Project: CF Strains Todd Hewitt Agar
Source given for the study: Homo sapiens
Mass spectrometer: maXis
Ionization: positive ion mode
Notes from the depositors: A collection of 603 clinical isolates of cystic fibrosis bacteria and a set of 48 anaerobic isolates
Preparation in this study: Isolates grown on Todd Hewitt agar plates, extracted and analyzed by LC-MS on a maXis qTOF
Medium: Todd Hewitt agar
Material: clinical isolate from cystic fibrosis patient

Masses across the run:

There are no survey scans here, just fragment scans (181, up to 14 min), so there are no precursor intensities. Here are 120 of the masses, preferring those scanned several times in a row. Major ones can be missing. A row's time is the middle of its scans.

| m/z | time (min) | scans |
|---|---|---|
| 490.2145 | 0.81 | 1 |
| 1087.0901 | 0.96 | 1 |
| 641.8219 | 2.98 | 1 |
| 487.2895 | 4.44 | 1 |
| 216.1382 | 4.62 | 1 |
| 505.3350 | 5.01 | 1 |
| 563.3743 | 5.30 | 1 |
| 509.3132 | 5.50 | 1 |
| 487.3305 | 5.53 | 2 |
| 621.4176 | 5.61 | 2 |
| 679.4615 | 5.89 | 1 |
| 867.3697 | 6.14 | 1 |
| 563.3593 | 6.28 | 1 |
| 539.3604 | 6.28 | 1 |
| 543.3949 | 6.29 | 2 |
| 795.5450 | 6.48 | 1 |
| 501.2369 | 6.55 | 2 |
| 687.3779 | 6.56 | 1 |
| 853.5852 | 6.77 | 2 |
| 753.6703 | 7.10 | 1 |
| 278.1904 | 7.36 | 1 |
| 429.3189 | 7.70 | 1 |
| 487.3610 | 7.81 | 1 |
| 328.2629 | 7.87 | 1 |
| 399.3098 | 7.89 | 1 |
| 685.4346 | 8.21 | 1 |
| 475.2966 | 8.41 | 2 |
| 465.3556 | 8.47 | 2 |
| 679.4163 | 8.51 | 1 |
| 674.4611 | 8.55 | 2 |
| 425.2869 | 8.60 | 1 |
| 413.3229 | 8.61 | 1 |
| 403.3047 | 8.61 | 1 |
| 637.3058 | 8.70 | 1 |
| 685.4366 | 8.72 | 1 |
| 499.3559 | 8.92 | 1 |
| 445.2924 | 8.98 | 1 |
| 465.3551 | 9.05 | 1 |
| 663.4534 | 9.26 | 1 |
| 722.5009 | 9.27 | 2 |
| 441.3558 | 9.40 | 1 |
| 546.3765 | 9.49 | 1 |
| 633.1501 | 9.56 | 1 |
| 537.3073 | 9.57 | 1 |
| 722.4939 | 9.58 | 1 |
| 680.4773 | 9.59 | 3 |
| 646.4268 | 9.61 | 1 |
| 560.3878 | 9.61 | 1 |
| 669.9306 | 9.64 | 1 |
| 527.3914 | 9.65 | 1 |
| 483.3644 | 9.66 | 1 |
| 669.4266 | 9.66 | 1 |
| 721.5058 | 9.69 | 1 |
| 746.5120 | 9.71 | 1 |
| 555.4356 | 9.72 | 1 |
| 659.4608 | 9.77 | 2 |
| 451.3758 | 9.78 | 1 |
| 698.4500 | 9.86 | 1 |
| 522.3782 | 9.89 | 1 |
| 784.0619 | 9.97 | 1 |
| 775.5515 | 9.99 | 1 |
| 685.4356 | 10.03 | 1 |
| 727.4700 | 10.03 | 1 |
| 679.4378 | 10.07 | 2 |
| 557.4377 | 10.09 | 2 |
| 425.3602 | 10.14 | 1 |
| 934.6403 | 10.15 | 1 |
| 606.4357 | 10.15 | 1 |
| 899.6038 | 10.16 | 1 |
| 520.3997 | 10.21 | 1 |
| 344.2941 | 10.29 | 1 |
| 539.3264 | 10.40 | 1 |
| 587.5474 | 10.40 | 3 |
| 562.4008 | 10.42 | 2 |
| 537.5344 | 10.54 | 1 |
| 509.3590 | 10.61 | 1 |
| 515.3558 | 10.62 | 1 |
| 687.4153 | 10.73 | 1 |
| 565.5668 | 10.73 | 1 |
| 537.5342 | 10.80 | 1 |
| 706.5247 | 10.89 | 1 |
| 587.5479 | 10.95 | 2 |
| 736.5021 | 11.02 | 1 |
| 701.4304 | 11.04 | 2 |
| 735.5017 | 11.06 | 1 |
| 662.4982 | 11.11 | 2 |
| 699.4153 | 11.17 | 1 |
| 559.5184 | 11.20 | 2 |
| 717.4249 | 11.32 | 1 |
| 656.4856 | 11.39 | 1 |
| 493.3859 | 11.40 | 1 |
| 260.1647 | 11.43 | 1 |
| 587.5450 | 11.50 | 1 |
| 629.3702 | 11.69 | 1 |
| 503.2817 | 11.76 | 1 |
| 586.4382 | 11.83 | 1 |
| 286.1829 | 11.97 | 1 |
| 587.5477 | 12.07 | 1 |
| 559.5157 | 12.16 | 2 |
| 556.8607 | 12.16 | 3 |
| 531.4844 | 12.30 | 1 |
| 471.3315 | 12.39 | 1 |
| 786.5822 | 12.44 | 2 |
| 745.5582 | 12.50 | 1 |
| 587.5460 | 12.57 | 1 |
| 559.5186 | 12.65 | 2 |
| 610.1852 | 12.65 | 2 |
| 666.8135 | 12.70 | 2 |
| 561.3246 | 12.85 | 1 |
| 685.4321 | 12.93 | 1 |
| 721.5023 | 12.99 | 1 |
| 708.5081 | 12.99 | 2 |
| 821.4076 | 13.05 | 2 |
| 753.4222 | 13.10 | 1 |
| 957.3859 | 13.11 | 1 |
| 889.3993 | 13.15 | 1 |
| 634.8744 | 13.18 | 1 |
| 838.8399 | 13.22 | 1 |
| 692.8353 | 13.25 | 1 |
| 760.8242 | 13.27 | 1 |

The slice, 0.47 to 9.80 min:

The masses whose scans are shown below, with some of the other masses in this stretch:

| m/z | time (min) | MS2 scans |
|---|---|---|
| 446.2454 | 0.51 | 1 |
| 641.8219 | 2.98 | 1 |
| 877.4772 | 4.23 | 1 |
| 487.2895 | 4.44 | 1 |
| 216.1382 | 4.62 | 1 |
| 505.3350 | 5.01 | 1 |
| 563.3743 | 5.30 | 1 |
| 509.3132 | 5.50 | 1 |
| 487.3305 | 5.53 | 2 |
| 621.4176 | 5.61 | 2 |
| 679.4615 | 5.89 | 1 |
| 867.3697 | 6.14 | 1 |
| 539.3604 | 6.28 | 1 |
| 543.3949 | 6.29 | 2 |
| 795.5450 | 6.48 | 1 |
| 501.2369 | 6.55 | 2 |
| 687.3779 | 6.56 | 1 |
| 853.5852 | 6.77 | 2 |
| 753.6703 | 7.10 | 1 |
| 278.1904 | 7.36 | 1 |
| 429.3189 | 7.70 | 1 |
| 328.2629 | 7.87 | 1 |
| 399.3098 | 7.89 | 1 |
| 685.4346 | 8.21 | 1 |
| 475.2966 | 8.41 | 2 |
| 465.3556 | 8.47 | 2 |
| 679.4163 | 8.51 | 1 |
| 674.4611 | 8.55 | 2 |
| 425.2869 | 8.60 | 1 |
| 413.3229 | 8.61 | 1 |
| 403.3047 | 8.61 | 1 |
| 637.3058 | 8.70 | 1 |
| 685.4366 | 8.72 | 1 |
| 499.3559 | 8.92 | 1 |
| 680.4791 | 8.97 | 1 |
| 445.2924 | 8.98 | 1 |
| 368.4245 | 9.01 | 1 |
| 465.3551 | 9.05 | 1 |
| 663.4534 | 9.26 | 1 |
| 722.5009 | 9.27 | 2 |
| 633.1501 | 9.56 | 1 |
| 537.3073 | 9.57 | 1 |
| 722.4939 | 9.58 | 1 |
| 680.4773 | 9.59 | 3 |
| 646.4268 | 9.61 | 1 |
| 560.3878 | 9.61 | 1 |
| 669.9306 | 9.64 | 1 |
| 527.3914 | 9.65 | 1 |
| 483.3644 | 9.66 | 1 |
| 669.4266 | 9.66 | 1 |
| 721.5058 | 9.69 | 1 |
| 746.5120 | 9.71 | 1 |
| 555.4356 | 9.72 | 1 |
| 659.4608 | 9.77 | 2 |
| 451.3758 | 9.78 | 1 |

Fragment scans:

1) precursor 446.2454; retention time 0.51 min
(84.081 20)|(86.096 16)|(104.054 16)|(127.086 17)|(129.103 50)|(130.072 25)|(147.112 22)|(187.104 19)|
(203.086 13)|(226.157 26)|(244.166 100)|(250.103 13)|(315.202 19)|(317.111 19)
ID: C19H36N5O5S+; most likely C19H35N5O5S as [M+H]+. No structure assigned. Likely class: Polypeptides. This scan alone may not settle the call.
Peaks: m/z 315.202 C14H27N4O4+ loss of C5H9NOS; m/z 244.166 C11H22N3O3+; m/z 226.157 C16H20N+; m/z 203.086 C16H11+; m/z 147.112 C6H15N2O2+; m/z 129.103 C6H13N2O+; m/z 127.086 C6H11N2O+; m/z 86.096 C5H12N+; m/z 84.081 C5H10N+
Ranked candidates for C19H35N5O5S [M+H]+: CSCCC(N)C(=O)NC(C)C(=O)N1CCCC1C(=O)NC(CCCCN)C(=O)O (in silico), p=0.17; not listed, p=0.83

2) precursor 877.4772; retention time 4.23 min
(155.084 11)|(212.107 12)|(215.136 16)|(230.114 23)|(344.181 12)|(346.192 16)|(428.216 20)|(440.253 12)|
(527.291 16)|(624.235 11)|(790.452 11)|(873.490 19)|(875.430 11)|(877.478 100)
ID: Best ion formula, uncertain: C43H66N8NaO10+. Another ion of the same compound would help confirm this.
Peaks: m/z 877.478 C43H66N8NaO10+ (precursor); m/z 790.452 C42H60N7O8+; m/z 212.107 C14H14NO+; m/z 155.084 C12H11+

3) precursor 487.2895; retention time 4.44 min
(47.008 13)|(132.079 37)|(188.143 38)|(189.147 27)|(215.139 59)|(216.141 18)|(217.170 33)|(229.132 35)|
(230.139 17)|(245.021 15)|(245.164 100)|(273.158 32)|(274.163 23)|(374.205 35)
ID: Best ion formula, uncertain: C26H39N4O5+. This scan alone may not settle the call.
Peaks: m/z 374.205 C20H28N3O4+ loss of C6H11NO; m/z 274.163 C13H24NO5+; m/z 273.158 C16H21N2O2+; m/z 245.164 C15H21N2O+; m/z 230.139 C11H20NO4+; m/z 229.132 C14H17N2O+; m/z 217.170 C14H21N2+; m/z 215.139 C10H19N2O3+; m/z 188.143 C13H18N+

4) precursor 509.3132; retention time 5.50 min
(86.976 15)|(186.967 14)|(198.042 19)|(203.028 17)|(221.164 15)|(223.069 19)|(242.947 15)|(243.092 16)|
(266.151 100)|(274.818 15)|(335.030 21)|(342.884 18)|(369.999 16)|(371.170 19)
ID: Best ion formula, uncertain: C32H42N2NaO2+. This scan alone may not settle the call. Some main peaks are unassigned, so the spectrum may be mixed.

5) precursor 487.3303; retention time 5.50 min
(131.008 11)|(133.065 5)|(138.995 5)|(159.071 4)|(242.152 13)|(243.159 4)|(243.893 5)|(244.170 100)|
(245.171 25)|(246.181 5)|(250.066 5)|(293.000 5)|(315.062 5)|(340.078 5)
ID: Ion formula C32H43N2O2+; adduct and structure open. This scan alone may not settle the call.
Peaks: m/z 244.170 C16H22NO+; m/z 242.152 C16H20NO+; m/z 133.065 C9H9O+

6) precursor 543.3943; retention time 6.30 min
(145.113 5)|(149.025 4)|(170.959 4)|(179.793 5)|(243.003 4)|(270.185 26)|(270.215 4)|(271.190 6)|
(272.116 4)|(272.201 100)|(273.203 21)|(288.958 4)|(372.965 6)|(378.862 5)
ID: Best ion formula, uncertain: C36H51N2O2+.
Peaks: m/z 272.201 C18H26NO+; m/z 270.185 C18H24NO+

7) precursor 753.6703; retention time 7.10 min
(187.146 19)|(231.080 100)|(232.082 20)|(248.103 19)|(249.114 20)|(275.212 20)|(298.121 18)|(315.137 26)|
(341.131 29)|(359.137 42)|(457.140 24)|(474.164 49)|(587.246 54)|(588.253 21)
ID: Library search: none. No formula scored well.

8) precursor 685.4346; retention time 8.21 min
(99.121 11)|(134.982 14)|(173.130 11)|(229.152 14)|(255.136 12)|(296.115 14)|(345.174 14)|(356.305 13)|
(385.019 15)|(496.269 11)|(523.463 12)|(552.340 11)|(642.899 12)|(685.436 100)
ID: Ion formula C42H63NaO4P+; adduct and structure open. Another ion of the same compound would help confirm this.

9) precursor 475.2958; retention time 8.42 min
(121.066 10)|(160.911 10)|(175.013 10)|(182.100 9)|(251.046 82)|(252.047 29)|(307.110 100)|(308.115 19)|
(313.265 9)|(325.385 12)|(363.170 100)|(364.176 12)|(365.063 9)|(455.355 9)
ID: C28H44O4P+; most likely C28H43O4P as [M+H]+. No structure assigned. This scan alone may not settle the call.
Peaks: m/z 363.170 C20H28O4P+ loss of C8H16; m/z 307.110 C16H20O4P+ loss of C12H24; m/z 175.013 C6H8O4P+
Ranked candidates for C28H43O4P [M+H]+: CC(C)(C)CC(C)(C)c1ccc(OP(=O)(O)Oc2ccc(C(C)(C)CC(C)(C)C)cc2)cc1, p=0.24; bis(4-octylphenyl) hydrogen phosphate, CCCCCCCCc1ccc(OP(=O)(O)Oc2ccc(CCCCCCCC)cc2)cc1, p=0.03; bis(2,4-ditert-butylphenyl) hydrogen phosphate, CC(C)(C)c1ccc(OP(=O)(O)Oc2ccc(C(C)(C)C)cc2C(C)(C)C)c(C(C)(C)C)c1, p=0.03; not listed, p=0.70

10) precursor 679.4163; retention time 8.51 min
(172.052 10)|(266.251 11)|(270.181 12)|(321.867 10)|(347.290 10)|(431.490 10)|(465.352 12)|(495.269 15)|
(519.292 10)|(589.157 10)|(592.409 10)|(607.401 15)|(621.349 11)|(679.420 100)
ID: Best ion formula, uncertain: C39H60NaO8+. Another ion of the same compound would help confirm this.

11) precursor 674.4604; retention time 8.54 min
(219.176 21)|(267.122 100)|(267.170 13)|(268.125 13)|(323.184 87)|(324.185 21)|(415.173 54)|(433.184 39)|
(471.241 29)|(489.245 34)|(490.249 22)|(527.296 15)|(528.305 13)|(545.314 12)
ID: [M+NH4]+ of C39H60O8, probably CC(C)(C)c1cc(CCC(=O)OCC(CO)(CO)COC(=O)CCc2cc(C(C)(C)C)c(O)c(C(C)(C)C)c2)cc(C(C)(C)C)c1O.
Peaks: m/z 489.245 C27H37O8+ loss of C12H27N; m/z 433.184 C23H29O8+; m/z 323.184 C18H27O5+; m/z 267.122 C14H19O5+
Ranked candidates for C39H60O8 [M+NH4]+: CC(C)(C)c1cc(CCC(=O)OCC(CO)(CO)COC(=O)CCc2cc(C(C)(C)C)c(O)c(C(C)(C)C)c2)cc(C(C)(C)C)c1O, p=0.75; not listed, p=0.25

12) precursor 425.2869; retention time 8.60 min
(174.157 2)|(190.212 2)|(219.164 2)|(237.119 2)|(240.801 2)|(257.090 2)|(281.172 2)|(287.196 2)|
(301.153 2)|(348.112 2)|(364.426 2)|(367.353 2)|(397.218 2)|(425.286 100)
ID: Best ion formula, uncertain: C22H42NaO6+. This scan alone may not settle the call.

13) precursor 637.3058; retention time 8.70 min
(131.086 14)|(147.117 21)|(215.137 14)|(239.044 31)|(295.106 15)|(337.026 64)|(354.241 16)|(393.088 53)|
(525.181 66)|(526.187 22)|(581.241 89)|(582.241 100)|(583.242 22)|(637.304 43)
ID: Best ion formula, uncertain: C23H46N6NaO13+. This scan alone may not settle the call.
Peaks: m/z 637.304 C23H46N6NaO13+ (precursor); m/z 581.241 C19H38N6NaO13+ loss of C4H8; m/z 393.088 C10H18N4NaO11+; m/z 147.117 C11H15+

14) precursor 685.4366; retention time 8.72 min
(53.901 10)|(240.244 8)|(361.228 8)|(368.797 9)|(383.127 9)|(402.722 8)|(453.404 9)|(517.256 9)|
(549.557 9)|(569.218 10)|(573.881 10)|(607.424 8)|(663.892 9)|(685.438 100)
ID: Ion formula C42H63NaO4P+; adduct and structure open. Another ion of the same compound would help confirm this.

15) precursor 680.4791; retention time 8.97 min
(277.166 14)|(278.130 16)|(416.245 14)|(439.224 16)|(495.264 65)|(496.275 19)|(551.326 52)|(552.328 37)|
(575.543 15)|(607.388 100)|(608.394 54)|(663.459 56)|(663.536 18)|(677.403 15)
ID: [M+NH4]+ of C42H63O4P; best candidate, uncertain: Tris(2,4-di-tert-butylphenyl)phosphate, CC(C)(C)c1ccc(OP(=O)(Oc2ccc(C(C)(C)C)cc2C(C)(C)C)Oc2ccc(C(C)(C)C)cc2C(C)(C)C)c(C(C)(C)C)c1.

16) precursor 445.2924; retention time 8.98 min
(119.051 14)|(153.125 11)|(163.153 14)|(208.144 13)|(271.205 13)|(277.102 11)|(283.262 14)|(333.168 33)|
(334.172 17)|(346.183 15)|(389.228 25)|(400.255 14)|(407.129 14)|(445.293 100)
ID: Best ion formula, uncertain: C25H42NaO5+. Another ion of the same compound would help confirm this.

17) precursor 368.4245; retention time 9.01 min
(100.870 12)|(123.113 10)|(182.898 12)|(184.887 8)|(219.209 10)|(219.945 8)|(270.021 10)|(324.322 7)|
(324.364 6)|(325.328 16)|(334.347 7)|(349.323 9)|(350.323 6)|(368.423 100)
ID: Best ion formula, uncertain: C25H54N+. This scan alone may not settle the call.

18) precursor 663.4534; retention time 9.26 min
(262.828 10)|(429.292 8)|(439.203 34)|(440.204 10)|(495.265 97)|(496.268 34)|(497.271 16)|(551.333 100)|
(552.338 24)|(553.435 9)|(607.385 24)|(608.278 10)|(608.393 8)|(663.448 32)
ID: [M+H]+ of C42H63O4P; best candidate, uncertain: Tris(2,4-di-tert-butylphenyl)phosphate, CC(C)(C)c1ccc(OP(=O)(Oc2ccc(C(C)(C)C)cc2C(C)(C)C)Oc2ccc(C(C)(C)C)cc2C(C)(C)C)c(C(C)(C)C)c1.
Peaks: m/z 663.448 C42H64O4P+ (precursor); m/z 607.385 C38H56O4P+ loss of C4H8; m/z 495.265 C30H40O4P+ loss of C12H24; m/z 439.203 C26H32O4P+
Ranked candidates for C42H63O4P [M+H]+: Tris(2,4-di-tert-butylphenyl)phosphate, CC(C)(C)c1ccc(OP(=O)(Oc2ccc(C(C)(C)C)cc2C(C)(C)C)Oc2ccc(C(C)(C)C)cc2C(C)(C)C)c(C(C)(C)C)c1, p=0.54; not listed, p=0.46

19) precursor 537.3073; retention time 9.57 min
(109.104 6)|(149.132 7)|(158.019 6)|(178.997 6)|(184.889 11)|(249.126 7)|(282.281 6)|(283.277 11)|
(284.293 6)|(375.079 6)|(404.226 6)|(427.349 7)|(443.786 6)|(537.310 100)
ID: Best ion formula, uncertain: C31H47NaO4P+. Another ion of the same compound would help confirm this.

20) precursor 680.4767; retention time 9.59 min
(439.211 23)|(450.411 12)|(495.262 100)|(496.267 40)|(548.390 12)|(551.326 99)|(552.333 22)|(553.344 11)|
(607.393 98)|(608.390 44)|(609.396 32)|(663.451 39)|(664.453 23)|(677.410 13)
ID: [M+NH4]+ of C42H63O4P; probably Tris(2,4-di-tert-butylphenyl)phosphate, CC(C)(C)c1ccc(OP(=O)(Oc2ccc(C(C)(C)C)cc2C(C)(C)C)Oc2ccc(C(C)(C)C)cc2C(C)(C)C)c(C(C)(C)C)c1 or a near isomer. Likely class: Organic phosphoric acids and derivatives.
Peaks: m/z 663.451 C42H64O4P+ loss of NH3; m/z 607.393 C38H56O4P+ loss of C4H11N; m/z 553.344 C34H50O4P+ loss of C8H17N; m/z 551.326 C34H48O4P+ loss of C8H19N; m/z 548.390 C39H50NO+; m/z 495.262 C30H40O4P+ loss of C12H27N; m/z 450.411 C32H52N+
Ranked candidates for C42H63O4P [M+NH4]+: Tris(2,4-di-tert-butylphenyl)phosphate, CC(C)(C)c1ccc(OP(=O)(Oc2ccc(C(C)(C)C)cc2C(C)(C)C)Oc2ccc(C(C)(C)C)cc2C(C)(C)C)c(C(C)(C)C)c1, p=0.40; not listed, p=0.60

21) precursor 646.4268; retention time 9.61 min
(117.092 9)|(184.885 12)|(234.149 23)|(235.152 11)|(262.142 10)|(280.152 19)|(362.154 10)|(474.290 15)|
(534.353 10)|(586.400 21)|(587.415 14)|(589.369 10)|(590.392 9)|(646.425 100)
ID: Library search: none. No formula scored well. Losses from the precursor: C2H4O2 to 586.400. By mass alone: 117.092 C6H13O2+.

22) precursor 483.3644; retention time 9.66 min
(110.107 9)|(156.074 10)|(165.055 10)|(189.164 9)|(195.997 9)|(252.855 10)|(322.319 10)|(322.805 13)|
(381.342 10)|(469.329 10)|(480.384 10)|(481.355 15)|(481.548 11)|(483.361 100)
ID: Best ion formula, uncertain: C26H52NaO6+. Another ion of the same compound would help confirm this.

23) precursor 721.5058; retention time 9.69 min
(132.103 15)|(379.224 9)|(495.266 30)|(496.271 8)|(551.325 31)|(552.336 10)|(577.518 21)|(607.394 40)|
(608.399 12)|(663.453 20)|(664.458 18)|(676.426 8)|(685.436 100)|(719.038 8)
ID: Best ion formula, uncertain: C44H70N2O4P+. Another ion of the same compound would help confirm this.
Peaks: m/z 663.453 C42H64O4P+ loss of C2H6N2; m/z 551.325 C34H48O4P+ loss of C10H22N2; m/z 495.266 C30H40O4P+

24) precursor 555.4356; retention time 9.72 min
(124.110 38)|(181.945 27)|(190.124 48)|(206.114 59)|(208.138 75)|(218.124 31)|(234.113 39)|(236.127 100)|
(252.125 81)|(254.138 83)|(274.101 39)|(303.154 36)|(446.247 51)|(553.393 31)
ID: Best ion formula, uncertain: C31H59N2O6+. Another ion of the same compound would help confirm this.

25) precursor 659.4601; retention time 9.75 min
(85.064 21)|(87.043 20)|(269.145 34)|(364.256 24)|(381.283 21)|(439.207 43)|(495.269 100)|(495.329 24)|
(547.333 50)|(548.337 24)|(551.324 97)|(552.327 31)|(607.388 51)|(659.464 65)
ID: C36H64N2NaO7+; most likely C36H64N2O7 as [M+Na]+. No structure assigned. This scan alone may not settle the call.
Peaks: m/z 659.464 C36H64N2NaO7+ (precursor); m/z 547.333 C28H48N2NaO7+ loss of C8H16; m/z 269.145 C11H22N2NaO4+; m/z 87.043 C4H7O2+; m/z 85.064 C5H9O+

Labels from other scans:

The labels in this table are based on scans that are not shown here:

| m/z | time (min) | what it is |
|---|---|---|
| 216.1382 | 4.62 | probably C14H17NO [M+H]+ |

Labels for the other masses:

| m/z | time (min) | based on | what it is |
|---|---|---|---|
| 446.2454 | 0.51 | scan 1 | probably C19H35N5O5S [M+H]+ |
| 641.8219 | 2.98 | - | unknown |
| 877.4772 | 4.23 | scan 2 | tentatively C43H66N8NaO10+ |
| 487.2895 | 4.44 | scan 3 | tentatively C26H39N4O5+ |
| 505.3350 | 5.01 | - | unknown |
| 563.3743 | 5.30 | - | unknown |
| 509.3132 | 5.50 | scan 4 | tentatively C32H42N2NaO2+ (the spectrum may be mixed) |
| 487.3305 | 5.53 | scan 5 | probably C32H43N2O2+ |
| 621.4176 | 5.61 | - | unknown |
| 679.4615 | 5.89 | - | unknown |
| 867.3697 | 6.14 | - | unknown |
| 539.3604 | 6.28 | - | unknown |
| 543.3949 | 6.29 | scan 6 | tentatively C36H51N2O2+ |
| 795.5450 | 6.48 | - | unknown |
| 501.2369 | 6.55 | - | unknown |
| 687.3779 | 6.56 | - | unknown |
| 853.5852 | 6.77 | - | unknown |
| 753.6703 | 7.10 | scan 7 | unknown |
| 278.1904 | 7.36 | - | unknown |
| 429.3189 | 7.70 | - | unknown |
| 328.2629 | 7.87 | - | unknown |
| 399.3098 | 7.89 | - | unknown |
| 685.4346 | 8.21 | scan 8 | probably C42H63NaO4P+ |
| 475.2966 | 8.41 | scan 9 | probably C28H43O4P [M+H]+ |
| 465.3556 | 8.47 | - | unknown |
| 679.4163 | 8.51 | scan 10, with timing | probably [M+Na]+ of the molecule that gives 674.4611 (C39H60O8), usually a lab contaminant |
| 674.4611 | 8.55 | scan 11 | likely CC(C)(C)c1cc(CCC(=O)OCC(CO)(CO)COC(=O)CCc2cc(C(C)(C)C)c(O)c(C(C)(C)C)c2)cc(C(C)(C)C)c1O, C39H60O8 [M+NH4]+, usually a lab contaminant |
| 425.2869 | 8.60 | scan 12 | tentatively C22H42NaO6+ |
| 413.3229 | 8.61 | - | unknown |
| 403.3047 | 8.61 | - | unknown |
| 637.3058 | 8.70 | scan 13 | tentatively C23H46N6NaO13+ |
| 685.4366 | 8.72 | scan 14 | probably C42H63NaO4P+ |
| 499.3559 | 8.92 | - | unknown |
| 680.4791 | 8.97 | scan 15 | tentatively Tris(2,4-di-tert-butylphenyl)phosphate, C42H63O4P [M+NH4]+, usually a lab contaminant |
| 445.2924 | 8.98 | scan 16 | tentatively C25H42NaO5+ |
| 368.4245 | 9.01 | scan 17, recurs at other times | tentatively C25H54N+ (perhaps background, or a peak's tail) |
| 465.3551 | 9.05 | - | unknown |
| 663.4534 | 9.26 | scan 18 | tentatively Tris(2,4-di-tert-butylphenyl)phosphate, C42H63O4P [M+H]+, usually a lab contaminant |
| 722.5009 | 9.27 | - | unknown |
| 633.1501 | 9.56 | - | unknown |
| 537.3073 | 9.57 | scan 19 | tentatively C31H47NaO4P+ |
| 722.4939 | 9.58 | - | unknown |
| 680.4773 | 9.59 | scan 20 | likely Tris(2,4-di-tert-butylphenyl)phosphate or an isomer, C42H63O4P [M+NH4]+, usually a lab contaminant |
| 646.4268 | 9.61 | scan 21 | unknown |
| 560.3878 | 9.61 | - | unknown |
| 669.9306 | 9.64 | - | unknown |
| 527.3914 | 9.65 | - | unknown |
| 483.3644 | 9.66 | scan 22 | tentatively C26H52NaO6+ |
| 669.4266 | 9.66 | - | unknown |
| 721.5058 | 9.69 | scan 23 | tentatively C44H70N2O4P+ |
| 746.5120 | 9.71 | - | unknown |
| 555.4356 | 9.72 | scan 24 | tentatively C31H59N2O6+ |
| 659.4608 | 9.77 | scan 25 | probably C36H64N2O7 [M+Na]+ |
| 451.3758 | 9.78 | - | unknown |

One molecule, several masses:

- At 8.55 min, 2 masses probably come from one molecule, likely CC(C)(C)c1cc(CCC(=O)OCC(CO)(CO)COC(=O)CCc2cc(C(C)(C)C)c(O)c(C(C)(C)C)c2)cc(C(C)(C)C)c1O (C39H60O8), usually a lab contaminant: 674.4611 [M+NH4]+ and 679.4163 [M+Na]+.